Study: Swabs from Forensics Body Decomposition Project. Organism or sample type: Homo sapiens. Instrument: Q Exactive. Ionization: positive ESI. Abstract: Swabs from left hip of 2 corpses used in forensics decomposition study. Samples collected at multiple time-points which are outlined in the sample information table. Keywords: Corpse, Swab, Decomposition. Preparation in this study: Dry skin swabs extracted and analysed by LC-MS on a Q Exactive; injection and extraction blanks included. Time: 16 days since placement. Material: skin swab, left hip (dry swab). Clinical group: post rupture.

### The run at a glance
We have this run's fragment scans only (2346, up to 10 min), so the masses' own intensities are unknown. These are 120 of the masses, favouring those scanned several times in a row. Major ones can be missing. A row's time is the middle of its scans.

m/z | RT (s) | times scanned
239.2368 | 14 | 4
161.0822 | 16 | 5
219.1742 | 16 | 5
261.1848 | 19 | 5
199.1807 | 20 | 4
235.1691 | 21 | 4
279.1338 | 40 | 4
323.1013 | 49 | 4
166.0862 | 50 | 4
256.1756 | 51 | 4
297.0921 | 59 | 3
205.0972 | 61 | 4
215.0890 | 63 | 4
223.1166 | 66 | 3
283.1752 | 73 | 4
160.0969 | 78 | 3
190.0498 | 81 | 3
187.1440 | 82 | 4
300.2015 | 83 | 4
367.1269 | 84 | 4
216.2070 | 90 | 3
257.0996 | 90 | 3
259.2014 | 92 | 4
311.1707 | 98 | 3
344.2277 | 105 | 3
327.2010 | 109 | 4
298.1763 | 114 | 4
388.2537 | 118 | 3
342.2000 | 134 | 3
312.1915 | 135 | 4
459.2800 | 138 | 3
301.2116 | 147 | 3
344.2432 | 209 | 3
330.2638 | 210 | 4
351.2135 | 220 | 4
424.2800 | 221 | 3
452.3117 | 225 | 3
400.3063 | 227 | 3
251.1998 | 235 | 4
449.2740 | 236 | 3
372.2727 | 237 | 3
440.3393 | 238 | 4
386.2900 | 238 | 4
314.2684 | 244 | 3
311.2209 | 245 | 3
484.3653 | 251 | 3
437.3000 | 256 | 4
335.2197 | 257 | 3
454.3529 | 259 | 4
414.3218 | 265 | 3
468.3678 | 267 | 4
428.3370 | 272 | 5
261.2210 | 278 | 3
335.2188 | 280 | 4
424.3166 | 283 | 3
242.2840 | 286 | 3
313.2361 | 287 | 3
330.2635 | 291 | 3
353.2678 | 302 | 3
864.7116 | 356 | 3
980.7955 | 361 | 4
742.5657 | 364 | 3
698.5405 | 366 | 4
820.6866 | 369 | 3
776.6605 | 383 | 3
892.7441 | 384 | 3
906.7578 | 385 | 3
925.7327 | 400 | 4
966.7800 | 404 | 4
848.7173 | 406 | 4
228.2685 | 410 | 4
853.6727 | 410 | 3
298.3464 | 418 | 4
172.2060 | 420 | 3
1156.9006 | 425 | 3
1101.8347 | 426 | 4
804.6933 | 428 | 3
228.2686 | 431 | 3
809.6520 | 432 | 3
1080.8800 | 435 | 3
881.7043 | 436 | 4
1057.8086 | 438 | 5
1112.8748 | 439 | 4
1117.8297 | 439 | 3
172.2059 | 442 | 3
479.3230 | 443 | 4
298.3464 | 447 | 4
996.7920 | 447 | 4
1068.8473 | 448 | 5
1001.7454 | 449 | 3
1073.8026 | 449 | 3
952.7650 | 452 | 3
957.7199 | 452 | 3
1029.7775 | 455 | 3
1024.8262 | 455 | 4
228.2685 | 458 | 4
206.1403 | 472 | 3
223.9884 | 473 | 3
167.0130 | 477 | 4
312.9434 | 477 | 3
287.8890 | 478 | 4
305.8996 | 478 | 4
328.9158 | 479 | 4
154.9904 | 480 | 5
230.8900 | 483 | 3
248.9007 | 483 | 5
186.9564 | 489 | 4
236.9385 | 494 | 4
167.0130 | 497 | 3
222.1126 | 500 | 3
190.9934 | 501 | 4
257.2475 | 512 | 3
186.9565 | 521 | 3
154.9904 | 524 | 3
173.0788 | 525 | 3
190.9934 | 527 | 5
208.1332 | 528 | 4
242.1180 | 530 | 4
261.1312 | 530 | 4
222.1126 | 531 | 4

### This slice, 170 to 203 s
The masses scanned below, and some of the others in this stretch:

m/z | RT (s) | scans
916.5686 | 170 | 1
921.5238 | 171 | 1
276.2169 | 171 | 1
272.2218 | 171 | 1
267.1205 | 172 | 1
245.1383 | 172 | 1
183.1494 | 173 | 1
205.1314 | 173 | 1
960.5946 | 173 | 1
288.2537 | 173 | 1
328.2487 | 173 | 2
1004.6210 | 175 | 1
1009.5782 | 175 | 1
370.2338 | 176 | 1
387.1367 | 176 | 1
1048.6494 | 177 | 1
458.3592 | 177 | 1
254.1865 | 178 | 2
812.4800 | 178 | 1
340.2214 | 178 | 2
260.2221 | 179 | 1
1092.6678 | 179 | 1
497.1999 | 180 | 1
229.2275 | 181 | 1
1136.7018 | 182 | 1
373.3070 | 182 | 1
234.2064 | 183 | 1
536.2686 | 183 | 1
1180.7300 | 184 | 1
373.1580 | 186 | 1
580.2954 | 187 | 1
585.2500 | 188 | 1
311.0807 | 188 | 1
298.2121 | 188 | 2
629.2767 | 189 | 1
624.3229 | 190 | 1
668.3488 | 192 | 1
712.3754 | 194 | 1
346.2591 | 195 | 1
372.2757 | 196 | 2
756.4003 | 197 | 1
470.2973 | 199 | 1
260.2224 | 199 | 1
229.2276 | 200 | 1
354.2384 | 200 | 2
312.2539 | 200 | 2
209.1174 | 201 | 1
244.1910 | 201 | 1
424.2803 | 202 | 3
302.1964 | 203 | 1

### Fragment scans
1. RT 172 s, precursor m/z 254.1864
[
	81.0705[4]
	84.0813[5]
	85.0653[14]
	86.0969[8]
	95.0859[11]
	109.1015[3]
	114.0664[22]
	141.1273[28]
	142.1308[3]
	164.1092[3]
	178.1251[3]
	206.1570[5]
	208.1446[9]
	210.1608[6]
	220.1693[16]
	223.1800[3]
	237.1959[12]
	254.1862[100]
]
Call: Best ion formula, uncertain: C13H24N3O2+. A better scan would help confirm this.
Peaks: 81.0705: C6H9+ | 84.0813: C5H10N+ | 85.0653: C5H9O+ | 86.0969: C5H12N+ | 95.0859: C7H11+ | 109.1015: C8H13+ | 114.0664: C4H8N3O+ | 141.1273: C9H17O+ | 208.1446: C11H18N3O+ (C2H6O lost) | 210.1608: C11H20N3O+ (C2H4O lost) | 254.1862: precursor

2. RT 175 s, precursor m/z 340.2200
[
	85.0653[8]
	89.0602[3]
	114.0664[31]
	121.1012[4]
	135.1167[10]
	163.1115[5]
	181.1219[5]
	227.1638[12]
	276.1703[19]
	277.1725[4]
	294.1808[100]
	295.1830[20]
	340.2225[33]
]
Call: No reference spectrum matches. No formula scored well. Low-mass fragments fit 135.1167 C10H15+, 85.0653 C5H9O+.

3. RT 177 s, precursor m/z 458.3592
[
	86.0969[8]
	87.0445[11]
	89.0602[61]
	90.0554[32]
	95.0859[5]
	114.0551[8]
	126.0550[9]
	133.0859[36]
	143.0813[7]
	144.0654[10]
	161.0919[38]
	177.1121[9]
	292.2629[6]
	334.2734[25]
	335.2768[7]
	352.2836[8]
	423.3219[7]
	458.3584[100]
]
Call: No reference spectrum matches. Formula candidates: C24H48N3O5+, score 0.24. Neutral losses: H2O + NH3 to 423.3219. Low-mass fragments fit 161.0919 C6H13N2O3+, 144.0654 C6H10NO3+, 143.0813 C6H11N2O2+, 114.0551 C5H8NO2+, 95.0859 C7H11+, 90.0554 C3H8NO2+, 89.0602 C4H9O2+, 87.0445 C4H7O2+, 86.0969 C5H12N+. Commonly read as 89.0602 (polyethylene glycol unit), though other structures fit.

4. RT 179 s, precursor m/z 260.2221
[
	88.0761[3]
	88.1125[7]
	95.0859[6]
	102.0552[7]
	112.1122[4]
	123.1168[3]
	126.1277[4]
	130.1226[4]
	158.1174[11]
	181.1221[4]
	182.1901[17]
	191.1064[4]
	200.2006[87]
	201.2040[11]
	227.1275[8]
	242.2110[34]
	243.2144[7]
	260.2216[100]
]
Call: C14H30NO3+; most likely C14H29NO3 as [M+H]+. No structure assigned.
Peaks: 88.1125: C5H14N+ | 95.0859: C7H11+ | 102.0552: C4H8NO2+ | 112.1122: C7H14N+ | 126.1277: C8H16N+ | 130.1226: C7H16NO+ | 158.1174: C8H16NO2+ | 182.1901: C12H24N+ (C2H6O3 lost) | 200.2006: C12H26NO+ (C2H4O2 lost) | 242.2110: C14H28NO2+ (H2O lost) | 260.2216: precursor

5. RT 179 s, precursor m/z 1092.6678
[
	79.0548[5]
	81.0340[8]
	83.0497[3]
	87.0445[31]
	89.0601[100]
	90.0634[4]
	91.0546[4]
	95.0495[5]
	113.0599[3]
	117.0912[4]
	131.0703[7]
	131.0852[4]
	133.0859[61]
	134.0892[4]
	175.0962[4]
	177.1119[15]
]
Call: Tentatively OCCOCCOCCOCCOCCOCCOCCOCCOCCOCCOCCOCCOCCOCCOCCOCCOCCOCCOCCOCCOCCOCCOCCOCCO (C48H98O25, [M+NH4]+).
Peaks: 79.0548: C6H7+ | 81.0340: C5H5O+ | 87.0445: C4H7O2+ | 89.0601: C4H9O2+ | 95.0495: C6H7O+ | 131.0703: C6H11O3+ | 133.0859: C6H13O3+ | 177.1119: C8H17O4+
Possible structures for C48H98O25 [M+NH4]+ (probability): OCCOCCOCCOCCOCCOCCOCCOCCOCCOCCOCCOCCOCCOCCOCCOCCOCCOCCOCCOCCOCCOCCOCCOCCO: 69% | none of these: 31%

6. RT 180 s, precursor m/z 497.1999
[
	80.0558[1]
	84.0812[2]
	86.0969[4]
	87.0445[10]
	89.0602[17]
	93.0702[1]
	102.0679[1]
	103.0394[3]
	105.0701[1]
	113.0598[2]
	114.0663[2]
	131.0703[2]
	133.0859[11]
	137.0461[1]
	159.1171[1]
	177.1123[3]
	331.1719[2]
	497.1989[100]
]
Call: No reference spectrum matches. No formula scored well. Low-mass fragments fit 159.1171 C12H15+, 105.0701 C8H9+, 103.0394 C4H7O3+, 93.0702 C7H9+, 89.0602 C4H9O2+, 87.0445 C4H7O2+, 86.0969 C5H12N+, 84.0812 C5H10N+. Commonly read as 89.0602 (polyethylene glycol unit), 86.0969 (leucine or isoleucine immonium), though other structures fit.

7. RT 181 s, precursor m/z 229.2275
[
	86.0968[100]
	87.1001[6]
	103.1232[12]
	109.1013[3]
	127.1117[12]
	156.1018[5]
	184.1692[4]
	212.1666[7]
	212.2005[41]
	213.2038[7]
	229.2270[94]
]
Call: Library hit: CCCCCCCC(=O)NCCCCCN; C13H28N2O; [M+H]+.
Peaks: 86.0968: C5H12N+ (piece *CCCCCN) | 103.1232: C5H15N2+ (piece *NCCCCCN) | 109.1013: C8H13+ | 127.1117: C8H15O+ (piece *C(=O)CCCCCCC) | 212.2005: C13H26NO+ (NH3 lost) | 229.2270: precursor

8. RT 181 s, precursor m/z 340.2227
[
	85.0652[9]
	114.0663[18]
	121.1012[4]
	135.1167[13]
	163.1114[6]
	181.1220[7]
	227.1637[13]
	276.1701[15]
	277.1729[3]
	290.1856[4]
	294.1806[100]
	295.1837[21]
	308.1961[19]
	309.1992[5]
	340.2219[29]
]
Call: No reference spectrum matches. Formula candidates: C17H30N3O4+, score 0.62. The first would be C17H29N3O4 as [M+H]+. Under C17H30N3O4+: assigned ions: 308.1961 C16H26N3O3+, 294.1806 C15H24N3O3+, 276.1701 C15H22N3O2+, 227.1637 C13H23O3+, 181.1220 C11H17O2+, 163.1114 C11H15O+, 135.1167 C10H15+, 121.1012 C9H13+, 114.0663 C4H8N3O+, 85.0652 C5H9O+. Neutral losses: CH4O to 308.1961, C2H6O to 294.1806.

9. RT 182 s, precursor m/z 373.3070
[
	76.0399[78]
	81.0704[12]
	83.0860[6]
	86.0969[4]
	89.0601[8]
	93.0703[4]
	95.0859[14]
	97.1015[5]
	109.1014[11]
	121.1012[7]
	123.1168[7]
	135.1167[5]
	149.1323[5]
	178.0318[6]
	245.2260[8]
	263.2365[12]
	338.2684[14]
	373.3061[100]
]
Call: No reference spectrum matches. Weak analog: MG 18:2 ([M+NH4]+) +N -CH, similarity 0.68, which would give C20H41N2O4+. Formula candidates: C20H41N2O4+, score 0.85. The first would be C20H40N2O4 as [M+H]+. Under C20H41N2O4+: assigned product ions: 338.2684 C20H36NO3+, 263.2365 C18H31O+, 245.2260 C18H29+, 149.1323 C11H17+, 135.1167 C10H15+, 123.1168 C9H15+, 121.1012 C9H13+, 109.1014 C8H13+, 97.1015 C7H13+, 95.0859 C7H11+, 93.0703 C7H9+, 86.0969 C5H12N+, 83.0860 C6H11+, 81.0704 C6H9+, 76.0399 C2H6NO2+.

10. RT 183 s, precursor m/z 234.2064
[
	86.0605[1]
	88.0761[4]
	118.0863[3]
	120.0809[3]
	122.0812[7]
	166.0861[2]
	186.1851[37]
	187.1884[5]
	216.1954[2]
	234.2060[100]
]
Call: Tentatively N,N-bis(2-hydroxyethyl)octan-1-amine oxide, CCCCCCCC[N+]([O-])(CCO)CCO (C12H27NO3, [M+H]+).
Peaks: 88.0761: C4H10NO+ | 118.0863: C5H12NO2+ | 122.0812: C4H12NO3+ | 186.1851: C11H24NO+ (CH4O2 lost) | 216.1954: C12H26NO2+ (H2O lost) | 234.2060: precursor
Possible structures for C12H27NO3 [M+H]+ (probability): N,N-bis(2-hydroxyethyl)octan-1-amine oxide, CCCCCCCC[N+]([O-])(CCO)CCO: 54% | CCCCC(CC)C[N+]([O-])(CCO)CCO (in silico): 4% | none of these: 42%

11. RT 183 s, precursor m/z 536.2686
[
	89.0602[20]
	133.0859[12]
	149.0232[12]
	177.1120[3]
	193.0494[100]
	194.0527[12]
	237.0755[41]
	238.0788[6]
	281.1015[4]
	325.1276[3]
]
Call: C24H42NO12+; most likely C24H38O12 as [M+NH4]+. No structure assigned. Likely class: Benzene and substituted derivatives.
Peaks: 89.0602: C4H9O2+ | 133.0859: C6H13O3+ | 149.0232: C8H5O3+ | 193.0494: C10H9O4+ | 237.0755: C12H13O5+ | 281.1015: C14H17O6+
Possible structures for C24H38O12 [M+NH4]+ (probability): O=C(OCCOCCOCCOCCO)c1ccc(C(=O)OCCOCCOCCOCCO)cc1: 49% | O=C(OCCOCCOCCOCCO)c1ccccc1C(=O)OCCOCCOCCOCCO: 11% | none of these: 40%

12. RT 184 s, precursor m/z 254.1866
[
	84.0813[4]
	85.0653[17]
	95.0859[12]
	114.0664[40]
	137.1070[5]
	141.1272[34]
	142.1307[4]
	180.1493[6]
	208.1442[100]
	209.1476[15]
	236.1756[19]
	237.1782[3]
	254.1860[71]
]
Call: C13H24N3O2+; most likely C13H23N3O2 as [M+H]+. No structure assigned.
Peaks: 84.0813: C5H10N+ | 85.0653: C5H9O+ | 95.0859: C7H11+ | 114.0664: C4H8N3O+ | 137.1070: C8H13N2+ | 141.1272: C9H17O+ | 180.1493: C10H18N3+ (C3H6O2 lost) | 208.1442: C11H18N3O+ (C2H6O lost) | 236.1756: C13H22N3O+ (H2O lost) | 254.1860: precursor

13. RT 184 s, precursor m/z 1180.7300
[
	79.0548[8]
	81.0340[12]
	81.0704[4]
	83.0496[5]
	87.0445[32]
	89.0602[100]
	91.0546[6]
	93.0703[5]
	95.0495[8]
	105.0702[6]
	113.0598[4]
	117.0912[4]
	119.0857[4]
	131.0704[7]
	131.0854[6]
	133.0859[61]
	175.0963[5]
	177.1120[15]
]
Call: Tentatively OCCOCCOCCOCCOCCOCCOCCOCCOCCOCCOCCOCCOCCOCCOCCOCCOCCOCCOCCOCCOCCOCCOCCOCCOCCOCCO (C52H106O27, [M+NH4]+).
Peaks: 79.0548: C6H7+ | 81.0340: C5H5O+ | 81.0704: C6H9+ | 83.0496: C5H7O+ | 87.0445: C4H7O2+ | 89.0602: C4H9O2+ | 91.0546: C7H7+ | 93.0703: C7H9+ | 95.0495: C6H7O+ | 105.0702: C8H9+ | 117.0912: C6H13O2+ | 131.0704: C6H11O3+ | 131.0854: C10H11+ | 133.0859: C6H13O3+ | 175.0963: C8H15O4+ | 177.1120: C8H17O4+
Possible structures for C52H106O27 [M+NH4]+ (probability): OCCOCCOCCOCCOCCOCCOCCOCCOCCOCCOCCOCCOCCOCCOCCOCCOCCOCCOCCOCCOCCOCCOCCOCCOCCOCCO: 52% | none of these: 48%

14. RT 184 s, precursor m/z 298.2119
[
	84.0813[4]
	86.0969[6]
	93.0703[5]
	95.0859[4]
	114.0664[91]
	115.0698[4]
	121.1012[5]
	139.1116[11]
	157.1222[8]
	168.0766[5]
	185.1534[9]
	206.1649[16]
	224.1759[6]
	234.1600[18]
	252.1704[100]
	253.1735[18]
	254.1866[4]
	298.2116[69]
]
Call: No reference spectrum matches. Formula candidates: C15H28N3O3+, score 0.89. The first would be C15H27N3O3 as [M+H]+. Under C15H28N3O3+: peaks explained: 252.1704 C13H22N3O2+, 234.1600 C13H20N3O+, 224.1759 C12H22N3O+, 206.1649 C12H20N3+, 185.1534 C11H21O2+, 168.0766 C7H10N3O2+, 157.1222 C9H17O2+, 139.1116 C9H15O+, 121.1012 C9H13+, 114.0664 C4H8N3O+, 93.0703 C7H9+, 86.0969 C5H12N+. Neutral losses: C2H6O to 252.1704.

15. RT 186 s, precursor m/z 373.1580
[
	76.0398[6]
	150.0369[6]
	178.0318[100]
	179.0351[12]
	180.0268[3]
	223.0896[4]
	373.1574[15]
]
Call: [M+H]+ of Desacetyldiltiazem (C20H24N2O3S); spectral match. COc1ccc(C2Sc3ccccc3N(CCN(C)C)C(=O)C2O)cc1. Belongs to Benzothiazepines.
Peaks: 150.0369: C8H8NS+ | 178.0318: C9H8NOS+ | 223.0896: C11H15N2OS+ | 373.1574: precursor

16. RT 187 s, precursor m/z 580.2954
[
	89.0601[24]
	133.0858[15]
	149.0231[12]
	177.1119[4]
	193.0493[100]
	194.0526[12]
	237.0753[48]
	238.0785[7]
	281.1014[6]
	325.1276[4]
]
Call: C26H46NO13+; most likely C26H42O13 as [M+NH4]+. No structure assigned. Likely class: Benzene and substituted derivatives.
Peaks: 89.0601: C4H9O2+ | 133.0858: C6H13O3+ | 149.0231: C8H5O3+ | 177.1119: C8H17O4+ | 193.0493: C10H9O4+ | 237.0753: C12H13O5+ | 281.1014: C14H17O6+

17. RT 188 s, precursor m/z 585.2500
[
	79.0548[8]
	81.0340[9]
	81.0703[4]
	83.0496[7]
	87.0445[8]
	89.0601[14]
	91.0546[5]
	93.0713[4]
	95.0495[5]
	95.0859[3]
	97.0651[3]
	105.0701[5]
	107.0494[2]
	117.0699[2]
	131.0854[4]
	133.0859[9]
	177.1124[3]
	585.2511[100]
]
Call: Comes out with scan 16, and the two masses fit one molecule, C26H42O13, as [M+NH4]+ there and [M+Na]+ here. From this scan alone: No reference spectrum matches. Formula candidates: C23H41N2O15+, score 0.43. Low-mass fragments fit 131.0854 C10H11+, 117.0699 C9H9+, 107.0494 C7H7O+, 105.0701 C8H9+, 97.0651 C6H9O+, 95.0859 C7H11+, 95.0495 C6H7O+, 91.0546 C7H7+, 89.0601 C4H9O2+, 87.0445 C4H7O2+, 83.0496 C5H7O+, 81.0703 C6H9+, 81.0340 C5H5O+, 79.0548 C6H7+. Commonly read as 91.0546 (benzyl or tropylium), 89.0601 (polyethylene glycol unit), though other structures fit.

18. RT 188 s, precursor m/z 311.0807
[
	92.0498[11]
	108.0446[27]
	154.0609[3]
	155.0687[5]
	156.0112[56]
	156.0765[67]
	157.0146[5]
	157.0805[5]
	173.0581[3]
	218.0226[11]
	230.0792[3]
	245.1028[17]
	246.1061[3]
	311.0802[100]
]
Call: Sulfadimethoxine, C12H14N4O4S, [M+H]+, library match (level 2). SMILES COc1cc(NS(=O)(=O)c2ccc(N)cc2)nc(OC)n1 Ambiguous: Sulfadoxine (COc1ncnc(NS(=O)(=O)c2ccc(N)cc2)c1OC) fits too. Belongs to Benzenoids / Benzene and substituted derivatives.
Peaks: 92.0498: C6H6N+ | 108.0446: C6H6NO+ | 154.0609: C6H8N3O2+ | 156.0112: C6H6NO2S+ | 156.0765: C6H10N3O2+ | 218.0226: C6H8N3O4S+ (C6H7N lost) | 245.1028: C12H13N4O2+ (H2O2S lost) | 311.0802: precursor

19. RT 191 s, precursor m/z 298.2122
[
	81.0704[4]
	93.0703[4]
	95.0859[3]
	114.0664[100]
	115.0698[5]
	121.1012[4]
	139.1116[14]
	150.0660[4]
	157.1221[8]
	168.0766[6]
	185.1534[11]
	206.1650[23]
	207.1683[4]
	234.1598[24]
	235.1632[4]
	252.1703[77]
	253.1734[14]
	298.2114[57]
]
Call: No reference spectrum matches. Formula candidates: C15H28N3O3+, score 0.90. The first would be C15H27N3O3 as [M+H]+. Under C15H28N3O3+: assigned product ions: 252.1703 C13H22N3O2+, 234.1598 C13H20N3O+, 206.1650 C12H20N3+, 185.1534 C11H21O2+, 168.0766 C7H10N3O2+, 157.1221 C9H17O2+, 139.1116 C9H15O+, 121.1012 C9H13+, 114.0664 C4H8N3O+. Neutral losses: C2H6O to 252.1703.

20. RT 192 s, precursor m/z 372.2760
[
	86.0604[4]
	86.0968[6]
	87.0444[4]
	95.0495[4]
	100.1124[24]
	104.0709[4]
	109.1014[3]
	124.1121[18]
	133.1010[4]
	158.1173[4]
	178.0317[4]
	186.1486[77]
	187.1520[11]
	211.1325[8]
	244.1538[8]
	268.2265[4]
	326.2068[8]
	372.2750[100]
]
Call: Best ion formula, uncertain: C20H38NO5+.
Peaks: 86.0604: C4H8NO+ | 86.0968: C5H12N+ | 87.0444: C4H7O2+ | 95.0495: C6H7O+ | 100.1124: C6H14N+ | 104.0709: C4H10NO2+ | 124.1121: C8H14N+ | 133.1010: C10H13+ | 158.1173: C8H16NO2+ | 186.1486: C10H20NO2+ | 211.1325: C12H19O3+ | 244.1538: C12H22NO4+ | 268.2265: C16H30NO2+ | 372.2750: precursor

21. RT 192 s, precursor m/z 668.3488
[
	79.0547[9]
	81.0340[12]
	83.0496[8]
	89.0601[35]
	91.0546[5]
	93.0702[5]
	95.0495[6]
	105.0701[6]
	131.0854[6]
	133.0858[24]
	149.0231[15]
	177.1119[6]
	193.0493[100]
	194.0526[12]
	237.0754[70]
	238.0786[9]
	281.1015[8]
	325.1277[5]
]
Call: C30H54NO15+; most likely C30H50O15 as [M+NH4]+. No structure assigned. Likely class: Benzene and substituted derivatives.
Peaks: 79.0547: C6H7+ | 81.0340: C5H5O+ | 83.0496: C5H7O+ | 89.0601: C4H9O2+ | 91.0546: C7H7+ | 93.0702: C7H9+ | 95.0495: C6H7O+ | 105.0701: C8H9+ | 131.0854: C10H11+ | 133.0858: C6H13O3+ | 149.0231: C8H5O3+ | 177.1119: C8H17O4+ | 193.0493: C10H9O4+ | 237.0754: C12H13O5+ | 281.1015: C14H17O6+ | 325.1277: C16H21O7+

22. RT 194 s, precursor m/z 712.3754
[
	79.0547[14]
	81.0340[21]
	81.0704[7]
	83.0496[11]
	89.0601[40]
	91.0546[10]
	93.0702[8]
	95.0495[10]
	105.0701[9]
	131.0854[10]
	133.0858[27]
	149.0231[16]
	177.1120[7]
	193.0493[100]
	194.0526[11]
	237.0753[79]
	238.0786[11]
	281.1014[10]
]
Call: C32H58NO16+; most likely C32H54O16 as [M+NH4]+. No structure assigned. Likely class: Benzene and substituted derivatives.
Peaks: 79.0547: C6H7+ | 81.0340: C5H5O+ | 81.0704: C6H9+ | 83.0496: C5H7O+ | 89.0601: C4H9O2+ | 91.0546: C7H7+ | 93.0702: C7H9+ | 95.0495: C6H7O+ | 105.0701: C8H9+ | 131.0854: C10H11+ | 133.0858: C6H13O3+ | 149.0231: C8H5O3+ | 177.1120: C8H17O4+ | 193.0493: C10H9O4+ | 237.0753: C12H13O5+ | 281.1014: C14H17O6+
Possible structures for C32H54O16 [M+NH4]+ (probability): O=C(OCCOCCOCCOCCOCCOCCO)c1ccccc1C(=O)OCCOCCOCCOCCOCCOCCO (in silico): 9% | O=C(OCCOCCOCCOCCOCCOCCO)c1ccc(C(=O)OCCOCCOCCOCCOCCOCCO)cc1 (in silico): 3% | none of these: 88%

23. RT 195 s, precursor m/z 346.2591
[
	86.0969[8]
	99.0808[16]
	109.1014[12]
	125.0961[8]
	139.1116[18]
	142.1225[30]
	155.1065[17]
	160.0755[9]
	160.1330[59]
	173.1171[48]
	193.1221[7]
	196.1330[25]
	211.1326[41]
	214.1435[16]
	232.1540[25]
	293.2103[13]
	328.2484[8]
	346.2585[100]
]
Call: C18H36NO5+; most likely C18H35NO5 as [M+H]+. No structure assigned.
Peaks: 86.0969: C5H12N+ | 99.0808: C6H11O+ | 109.1014: C8H13+ | 125.0961: C8H13O+ | 139.1116: C9H15O+ | 142.1225: C8H16NO+ | 155.1065: C9H15O2+ | 160.0755: C10H10NO+ | 160.1330: C8H18NO2+ | 173.1171: C9H17O3+ | 214.1435: C11H20NO3+ | 232.1540: C11H22NO4+ | 293.2103: C18H29O3+ (2 H2O + NH3 lost) | 328.2484: C18H34NO4+ (H2O lost) | 346.2585: precursor

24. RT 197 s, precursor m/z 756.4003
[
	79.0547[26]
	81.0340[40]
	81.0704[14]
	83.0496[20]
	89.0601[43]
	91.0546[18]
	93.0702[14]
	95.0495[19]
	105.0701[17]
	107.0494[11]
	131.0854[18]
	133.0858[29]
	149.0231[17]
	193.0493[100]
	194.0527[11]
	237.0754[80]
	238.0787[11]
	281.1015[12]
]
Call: C34H62NO17+; most likely C34H58O17 as [M+NH4]+. No structure assigned.
Peaks: 79.0547: C6H7+ | 81.0340: C5H5O+ | 81.0704: C6H9+ | 83.0496: C5H7O+ | 89.0601: C4H9O2+ | 91.0546: C7H7+ | 93.0702: C7H9+ | 95.0495: C6H7O+ | 105.0701: C8H9+ | 107.0494: C7H7O+ | 131.0854: C10H11+ | 133.0858: C6H13O3+ | 149.0231: C8H5O3+ | 193.0493: C10H9O4+ | 237.0754: C12H13O5+ | 281.1015: C14H17O6+

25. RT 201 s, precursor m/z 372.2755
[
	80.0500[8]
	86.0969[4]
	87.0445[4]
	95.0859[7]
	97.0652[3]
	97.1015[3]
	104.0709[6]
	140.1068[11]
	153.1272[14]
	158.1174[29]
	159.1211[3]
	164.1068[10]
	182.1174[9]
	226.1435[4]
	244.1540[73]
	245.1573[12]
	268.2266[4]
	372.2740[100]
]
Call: Best ion formula, uncertain: C20H38NO5+.
Peaks: 80.0500: C5H6N+ | 86.0969: C5H12N+ | 87.0445: C4H7O2+ | 95.0859: C7H11+ | 97.0652: C6H9O+ | 97.1015: C7H13+ | 104.0709: C4H10NO2+ | 140.1068: C8H14NO+ | 153.1272: C10H17O+ | 158.1174: C8H16NO2+ | 164.1068: C10H14NO+ | 182.1174: C10H16NO2+ | 226.1435: C12H20NO3+ | 244.1540: C12H22NO4+ | 268.2266: C16H30NO2+ | 372.2740: precursor

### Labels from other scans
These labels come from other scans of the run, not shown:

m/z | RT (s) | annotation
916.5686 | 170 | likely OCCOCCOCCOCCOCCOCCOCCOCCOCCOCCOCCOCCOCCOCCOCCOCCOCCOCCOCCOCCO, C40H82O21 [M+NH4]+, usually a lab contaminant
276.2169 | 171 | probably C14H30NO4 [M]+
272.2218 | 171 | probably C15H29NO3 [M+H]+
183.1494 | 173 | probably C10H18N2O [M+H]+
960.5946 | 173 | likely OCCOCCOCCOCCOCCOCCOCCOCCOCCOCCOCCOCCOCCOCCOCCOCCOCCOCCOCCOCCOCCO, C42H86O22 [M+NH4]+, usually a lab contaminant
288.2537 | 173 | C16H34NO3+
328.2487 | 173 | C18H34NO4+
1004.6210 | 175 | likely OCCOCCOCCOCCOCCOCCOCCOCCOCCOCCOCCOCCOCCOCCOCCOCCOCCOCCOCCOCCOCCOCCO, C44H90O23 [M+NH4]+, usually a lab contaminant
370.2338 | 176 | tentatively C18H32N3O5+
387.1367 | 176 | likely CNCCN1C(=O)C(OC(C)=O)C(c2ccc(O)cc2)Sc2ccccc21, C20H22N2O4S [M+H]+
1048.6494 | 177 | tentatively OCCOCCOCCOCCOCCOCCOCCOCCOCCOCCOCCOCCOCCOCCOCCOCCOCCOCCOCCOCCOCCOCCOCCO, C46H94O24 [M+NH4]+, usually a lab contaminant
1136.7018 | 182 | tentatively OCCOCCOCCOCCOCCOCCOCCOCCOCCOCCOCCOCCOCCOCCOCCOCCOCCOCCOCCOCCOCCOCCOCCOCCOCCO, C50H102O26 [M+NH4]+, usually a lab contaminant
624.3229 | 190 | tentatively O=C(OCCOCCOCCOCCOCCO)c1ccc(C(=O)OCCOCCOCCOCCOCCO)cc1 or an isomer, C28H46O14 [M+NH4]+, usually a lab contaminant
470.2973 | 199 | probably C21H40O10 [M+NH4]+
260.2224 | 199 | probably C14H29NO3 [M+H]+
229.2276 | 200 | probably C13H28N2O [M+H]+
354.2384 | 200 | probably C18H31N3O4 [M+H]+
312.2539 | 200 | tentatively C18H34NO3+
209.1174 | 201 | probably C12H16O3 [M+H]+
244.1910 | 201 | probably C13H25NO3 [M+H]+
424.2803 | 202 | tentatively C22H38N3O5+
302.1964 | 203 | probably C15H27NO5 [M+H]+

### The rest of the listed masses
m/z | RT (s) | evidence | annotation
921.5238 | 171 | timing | probably [M+Na]+ of the molecule that gives 916.5686 (C40H82O21), usually a lab contaminant
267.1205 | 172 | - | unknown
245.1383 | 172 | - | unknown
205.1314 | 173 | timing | probably [M+Na]+ of the molecule that gives 183.1494 (C10H18N2O)
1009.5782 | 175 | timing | probably [M+Na]+ of the molecule that gives 1004.6210 (C44H90O23), usually a lab contaminant
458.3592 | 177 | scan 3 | unknown
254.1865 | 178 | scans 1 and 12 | probably C13H23N3O2 [M+H]+
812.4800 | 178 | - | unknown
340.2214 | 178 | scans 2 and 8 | unknown
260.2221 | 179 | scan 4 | probably C14H29NO3 [M+H]+
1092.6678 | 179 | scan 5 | tentatively OCCOCCOCCOCCOCCOCCOCCOCCOCCOCCOCCOCCOCCOCCOCCOCCOCCOCCOCCOCCOCCOCCOCCOCCO, C48H98O25 [M+NH4]+, usually a lab contaminant
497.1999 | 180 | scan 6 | unknown
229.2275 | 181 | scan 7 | putatively CCCCCCCC(=O)NCCCCCN, C13H28N2O [M+H]+
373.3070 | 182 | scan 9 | unknown
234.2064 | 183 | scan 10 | tentatively N,N-bis(2-hydroxyethyl)octan-1-amine oxide, C12H27NO3 [M+H]+, usually a lab contaminant
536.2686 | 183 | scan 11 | probably C24H38O12 [M+NH4]+, in a PEG-type series, so probably a contaminant
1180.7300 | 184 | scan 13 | tentatively OCCOCCOCCOCCOCCOCCOCCOCCOCCOCCOCCOCCOCCOCCOCCOCCOCCOCCOCCOCCOCCOCCOCCOCCOCCOCCO, C52H106O27 [M+NH4]+, usually a lab contaminant
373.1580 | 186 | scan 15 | putatively Desacetyldiltiazem, C20H24N2O3S [M+H]+
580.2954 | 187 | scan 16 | probably C26H42O13 [M+NH4]+, in a PEG-type series, so probably a contaminant
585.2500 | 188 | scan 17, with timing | probably [M+Na]+ of the molecule that gives 580.2954 (C26H42O13), in a PEG-type series, so probably a contaminant
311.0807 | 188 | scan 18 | putatively Sulfadimethoxine or an isomer, C12H14N4O4S [M+H]+, often an added standard
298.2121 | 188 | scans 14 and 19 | unknown
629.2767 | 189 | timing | probably [M+Na]+ of the molecule that gives 624.3229 (C28H46O14), usually a lab contaminant
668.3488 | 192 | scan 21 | probably C30H50O15 [M+NH4]+, in a PEG-type series, so probably a contaminant
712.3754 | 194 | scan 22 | probably C32H54O16 [M+NH4]+, in a PEG-type series, so probably a contaminant
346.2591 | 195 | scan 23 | probably C18H35NO5 [M+H]+
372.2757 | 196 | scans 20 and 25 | tentatively C20H38NO5+
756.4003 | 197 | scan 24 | probably C34H58O17 [M+NH4]+, in a PEG-type series, so probably a contaminant

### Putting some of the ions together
- At 170 s, 2 masses probably come from one molecule, likely OCCOCCOCCOCCOCCOCCOCCOCCOCCOCCOCCOCCOCCOCCOCCOCCOCCOCCOCCOCCO (C40H82O21), usually a lab contaminant: 916.5686 [M+NH4]+ and 921.5238 [M+Na]+.
- At 173 s, 2 masses probably come from one molecule, C10H18N2O: 183.1494 [M+H]+ and 205.1314 [M+Na]+.
- At 175 s, 2 masses probably come from one molecule, likely OCCOCCOCCOCCOCCOCCOCCOCCOCCOCCOCCOCCOCCOCCOCCOCCOCCOCCOCCOCCOCCOCCO (C44H90O23), usually a lab contaminant: 1004.6210 [M+NH4]+ and 1009.5782 [M+Na]+.
- At 187 s, 2 masses probably come from one molecule, C26H42O13, in a PEG-type series, so probably a contaminant: 580.2954 [M+NH4]+ and 585.2500 [M+Na]+.
- At 190 s, 2 masses probably come from one molecule, tentatively O=C(OCCOCCOCCOCCOCCO)c1ccc(C(=O)OCCOCCOCCOCCOCCO)cc1 or an isomer (C28H46O14), usually a lab contaminant: 624.3229 [M+NH4]+ and 629.2767 [M+Na]+.